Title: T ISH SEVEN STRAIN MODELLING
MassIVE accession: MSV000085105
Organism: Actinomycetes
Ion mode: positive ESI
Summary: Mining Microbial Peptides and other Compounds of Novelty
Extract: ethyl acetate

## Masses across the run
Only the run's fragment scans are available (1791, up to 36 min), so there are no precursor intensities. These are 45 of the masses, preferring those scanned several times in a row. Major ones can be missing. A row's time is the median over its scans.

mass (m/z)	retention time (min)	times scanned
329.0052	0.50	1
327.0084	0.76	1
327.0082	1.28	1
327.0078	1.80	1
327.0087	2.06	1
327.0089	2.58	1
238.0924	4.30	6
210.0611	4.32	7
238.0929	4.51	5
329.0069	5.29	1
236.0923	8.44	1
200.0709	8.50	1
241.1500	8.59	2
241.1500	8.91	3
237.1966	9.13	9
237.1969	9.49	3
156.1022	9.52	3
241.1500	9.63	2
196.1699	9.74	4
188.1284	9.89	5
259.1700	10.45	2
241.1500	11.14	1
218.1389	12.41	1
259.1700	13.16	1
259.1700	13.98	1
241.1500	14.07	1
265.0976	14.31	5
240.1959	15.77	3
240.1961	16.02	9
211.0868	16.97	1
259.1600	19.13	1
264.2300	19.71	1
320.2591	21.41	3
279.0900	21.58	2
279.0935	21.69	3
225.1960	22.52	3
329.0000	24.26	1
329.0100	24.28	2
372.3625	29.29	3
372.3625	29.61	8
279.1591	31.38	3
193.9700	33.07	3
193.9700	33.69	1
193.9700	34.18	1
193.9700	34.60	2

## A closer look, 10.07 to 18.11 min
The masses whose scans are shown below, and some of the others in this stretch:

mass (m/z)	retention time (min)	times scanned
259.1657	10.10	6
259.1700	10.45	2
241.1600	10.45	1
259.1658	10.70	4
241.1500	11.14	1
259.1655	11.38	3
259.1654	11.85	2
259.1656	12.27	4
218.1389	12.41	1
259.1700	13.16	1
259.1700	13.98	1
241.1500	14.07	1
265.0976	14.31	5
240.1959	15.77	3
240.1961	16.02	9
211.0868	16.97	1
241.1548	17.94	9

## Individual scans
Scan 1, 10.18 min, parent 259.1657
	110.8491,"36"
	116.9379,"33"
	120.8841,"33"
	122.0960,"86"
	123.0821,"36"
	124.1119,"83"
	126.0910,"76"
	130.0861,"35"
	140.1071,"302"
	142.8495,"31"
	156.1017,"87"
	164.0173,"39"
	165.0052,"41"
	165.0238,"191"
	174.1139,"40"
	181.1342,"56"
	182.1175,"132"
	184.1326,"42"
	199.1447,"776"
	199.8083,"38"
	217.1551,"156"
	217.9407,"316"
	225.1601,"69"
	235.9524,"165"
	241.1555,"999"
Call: Precursor loses H2O to 241.1555, C2H2O to 217.1551, C2H4O2 to 199.1447. Peaks explained: 241.1555 C12H21N2O3+, 217.1551 C10H21N2O3+, 199.1447 C10H19N2O2+, 156.1017 C8H14NO2+, 124.1119 C8H14N+, 122.0960 C8H12N+. Ion C12H23N2O4+, likely [M+H]+ of C12H22N2O4; structure open. Estimated probability 0.82.

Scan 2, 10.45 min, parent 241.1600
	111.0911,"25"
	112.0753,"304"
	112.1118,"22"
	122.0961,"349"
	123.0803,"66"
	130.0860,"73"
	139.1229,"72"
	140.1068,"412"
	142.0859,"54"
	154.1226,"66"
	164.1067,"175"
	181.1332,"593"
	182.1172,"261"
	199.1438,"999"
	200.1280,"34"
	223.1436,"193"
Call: Unknown.

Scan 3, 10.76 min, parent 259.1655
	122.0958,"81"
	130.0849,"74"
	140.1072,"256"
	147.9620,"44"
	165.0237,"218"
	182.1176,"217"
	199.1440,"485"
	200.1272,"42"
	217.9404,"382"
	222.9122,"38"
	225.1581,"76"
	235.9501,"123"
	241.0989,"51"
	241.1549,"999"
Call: Precursor loses H2O to 241.1549, C2H4O2 to 199.1440. Fragments: 241.1549 C12H21N2O3+, 199.1440 C10H19N2O2+. Ion C12H23N2O4+, likely [M+H]+ of C12H22N2O4; structure open. Estimated probability 0.83.

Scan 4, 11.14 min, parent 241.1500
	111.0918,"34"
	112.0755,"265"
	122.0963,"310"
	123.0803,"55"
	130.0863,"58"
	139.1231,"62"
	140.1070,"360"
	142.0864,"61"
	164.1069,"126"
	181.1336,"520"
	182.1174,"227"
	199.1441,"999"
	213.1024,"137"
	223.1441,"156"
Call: Small ions: 122.0963 C8H12N+.

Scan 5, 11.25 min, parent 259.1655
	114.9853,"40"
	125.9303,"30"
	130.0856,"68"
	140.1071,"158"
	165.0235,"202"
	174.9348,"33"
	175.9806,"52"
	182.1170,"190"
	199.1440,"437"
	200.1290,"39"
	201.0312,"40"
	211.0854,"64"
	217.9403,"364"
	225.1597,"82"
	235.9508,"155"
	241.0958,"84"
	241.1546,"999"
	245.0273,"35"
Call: Precursor loses H2O to 241.1546, C2H4O2 to 199.1440. Peaks explained: 241.1546 C12H21N2O3+, 199.1440 C10H19N2O2+. Ion C12H23N2O4+, likely [M+H]+ of C12H22N2O4; structure open. Estimated probability 0.84.

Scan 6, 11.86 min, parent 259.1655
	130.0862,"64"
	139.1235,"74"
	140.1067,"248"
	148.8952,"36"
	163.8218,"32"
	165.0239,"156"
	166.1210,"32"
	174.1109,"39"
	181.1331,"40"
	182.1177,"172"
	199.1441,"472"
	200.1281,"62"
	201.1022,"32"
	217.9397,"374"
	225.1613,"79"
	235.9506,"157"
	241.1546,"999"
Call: Precursor loses H2O to 241.1546, C2H4O2 to 199.1441. Assigned ions: 241.1546 C12H21N2O3+, 200.1281 C10H18NO3+, 199.1441 C10H19N2O2+, 130.0862 C6H12NO2+. Ion C12H23N2O4+, likely [M+H]+ of C12H22N2O4; structure open. Estimated probability 0.83.

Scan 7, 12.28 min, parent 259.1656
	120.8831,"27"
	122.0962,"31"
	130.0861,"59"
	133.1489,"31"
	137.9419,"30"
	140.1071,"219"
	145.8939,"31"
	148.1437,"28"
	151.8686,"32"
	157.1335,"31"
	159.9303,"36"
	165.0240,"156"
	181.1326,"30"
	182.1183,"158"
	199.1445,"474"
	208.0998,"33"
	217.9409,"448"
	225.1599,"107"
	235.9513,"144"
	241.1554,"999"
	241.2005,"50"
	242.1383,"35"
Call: Precursor loses H2O to 241.1554, C2H4O2 to 199.1445. Fragment formulas: 241.1554 C12H21N2O3+, 199.1445 C10H19N2O2+, 130.0861 C6H12NO2+. Ion C12H23N2O4+, likely [M+H]+ of C12H22N2O4; structure open. Estimated probability 0.82.

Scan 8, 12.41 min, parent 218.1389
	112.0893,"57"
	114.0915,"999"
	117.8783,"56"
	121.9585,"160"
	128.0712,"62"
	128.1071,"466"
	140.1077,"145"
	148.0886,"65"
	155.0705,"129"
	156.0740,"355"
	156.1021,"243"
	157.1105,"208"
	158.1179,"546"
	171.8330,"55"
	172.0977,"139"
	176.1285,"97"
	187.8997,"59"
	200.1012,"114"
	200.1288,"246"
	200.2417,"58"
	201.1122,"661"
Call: Assigned ions: 201.1122 C10H17O4+, 158.1179 C8H16NO2+, 114.0915 C6H12NO+. Ion formula C10H20NO4+; adduct and structure open. Estimated probability 0.99.

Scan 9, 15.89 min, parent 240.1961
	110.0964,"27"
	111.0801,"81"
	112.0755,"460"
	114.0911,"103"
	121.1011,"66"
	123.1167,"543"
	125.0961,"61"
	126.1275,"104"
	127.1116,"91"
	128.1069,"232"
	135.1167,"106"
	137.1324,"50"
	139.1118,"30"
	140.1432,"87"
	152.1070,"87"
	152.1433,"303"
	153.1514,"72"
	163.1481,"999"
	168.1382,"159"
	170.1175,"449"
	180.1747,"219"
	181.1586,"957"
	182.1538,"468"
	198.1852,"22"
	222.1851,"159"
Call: Assigned product ions: 182.1538 C11H20NO+, 181.1586 C12H21O+, 170.1175 C9H16NO2+, 163.1481 C12H19+, 123.1167 C9H15+, 112.0755 C6H10NO+. Ion formula C14H26NO2+; adduct and structure open. Estimated probability 0.95.

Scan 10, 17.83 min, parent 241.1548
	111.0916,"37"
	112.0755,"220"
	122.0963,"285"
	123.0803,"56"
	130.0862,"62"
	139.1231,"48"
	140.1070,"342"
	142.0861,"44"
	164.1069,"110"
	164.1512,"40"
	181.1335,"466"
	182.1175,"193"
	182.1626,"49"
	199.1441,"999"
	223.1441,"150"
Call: Fragment formulas: 199.1441 C10H19N2O2+, 122.0963 C8H12N+. Ion formula C12H21N2O3+; adduct and structure open. Estimated probability 0.99.

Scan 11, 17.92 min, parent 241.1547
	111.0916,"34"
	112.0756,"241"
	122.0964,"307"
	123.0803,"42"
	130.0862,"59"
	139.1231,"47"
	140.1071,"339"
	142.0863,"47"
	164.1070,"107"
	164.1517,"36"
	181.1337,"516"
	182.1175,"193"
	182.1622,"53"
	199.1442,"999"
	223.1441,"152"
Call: Fragment formulas: 223.1441 C12H19N2O2+, 199.1442 C10H19N2O2+, 164.1070 C10H14NO+, 130.0862 C6H12NO2+, 122.0964 C8H12N+, 112.0756 C6H10NO+. Ion formula C12H21N2O3+; adduct and structure open. Estimated probability 0.99.

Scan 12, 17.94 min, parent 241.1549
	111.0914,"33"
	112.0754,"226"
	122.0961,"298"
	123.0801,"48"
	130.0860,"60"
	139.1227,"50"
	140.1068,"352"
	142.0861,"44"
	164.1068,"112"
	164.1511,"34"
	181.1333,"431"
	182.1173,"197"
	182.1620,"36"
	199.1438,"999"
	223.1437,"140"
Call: Assigned ions: 199.1438 C10H19N2O2+, 122.0961 C8H12N+. Ion formula C12H21N2O3+; adduct and structure open. Estimated probability 0.99.

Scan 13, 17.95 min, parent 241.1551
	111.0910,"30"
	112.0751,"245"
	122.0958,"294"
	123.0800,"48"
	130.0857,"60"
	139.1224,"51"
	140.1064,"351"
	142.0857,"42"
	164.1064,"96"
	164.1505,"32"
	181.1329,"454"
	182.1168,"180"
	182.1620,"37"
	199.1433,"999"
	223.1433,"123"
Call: Assigned product ions: 199.1433 C10H19N2O2+, 122.0958 C8H12N+, 112.0751 C6H10NO+. Ion formula C12H21N2O3+; adduct and structure open. Estimated probability 0.99.

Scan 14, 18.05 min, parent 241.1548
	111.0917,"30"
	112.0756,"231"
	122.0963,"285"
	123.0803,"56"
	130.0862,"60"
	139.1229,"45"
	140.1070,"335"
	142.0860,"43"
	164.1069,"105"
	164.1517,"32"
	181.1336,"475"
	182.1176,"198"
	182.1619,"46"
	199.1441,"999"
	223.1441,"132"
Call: Ion formula C12H21N2O3+; adduct and structure open. Estimated probability 0.99.

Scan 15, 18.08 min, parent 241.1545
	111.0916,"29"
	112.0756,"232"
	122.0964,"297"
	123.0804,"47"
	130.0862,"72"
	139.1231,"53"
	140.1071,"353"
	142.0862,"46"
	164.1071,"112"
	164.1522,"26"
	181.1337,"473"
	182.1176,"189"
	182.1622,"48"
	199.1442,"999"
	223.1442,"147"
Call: Assigned ions: 199.1442 C10H19N2O2+, 122.0964 C8H12N+. Ion formula C12H21N2O3+; adduct and structure open. Estimated probability 0.99.

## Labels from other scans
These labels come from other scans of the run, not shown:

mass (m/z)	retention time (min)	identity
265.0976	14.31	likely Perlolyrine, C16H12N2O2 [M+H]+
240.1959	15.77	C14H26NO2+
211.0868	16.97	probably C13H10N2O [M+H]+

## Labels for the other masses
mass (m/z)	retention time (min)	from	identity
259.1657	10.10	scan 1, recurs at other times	probably C12H22N2O4 [M+H]+ (perhaps background, or a peak's tail)
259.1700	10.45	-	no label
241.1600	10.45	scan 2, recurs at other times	no label (perhaps background, or a peak's tail)
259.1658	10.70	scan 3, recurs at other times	probably C12H22N2O4 [M+H]+ (perhaps background, or a peak's tail)
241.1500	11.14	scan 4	no label
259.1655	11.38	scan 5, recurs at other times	probably C12H22N2O4 [M+H]+ (perhaps background, or a peak's tail)
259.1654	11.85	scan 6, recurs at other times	probably C12H22N2O4 [M+H]+ (perhaps background, or a peak's tail)
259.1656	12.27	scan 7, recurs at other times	probably C12H22N2O4 [M+H]+ (perhaps background, or a peak's tail)
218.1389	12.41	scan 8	C10H20NO4+
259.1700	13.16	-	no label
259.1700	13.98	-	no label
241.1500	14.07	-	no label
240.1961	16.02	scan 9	C14H26NO2+
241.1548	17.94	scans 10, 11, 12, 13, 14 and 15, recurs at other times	C12H21N2O3+ (perhaps background, or a peak's tail)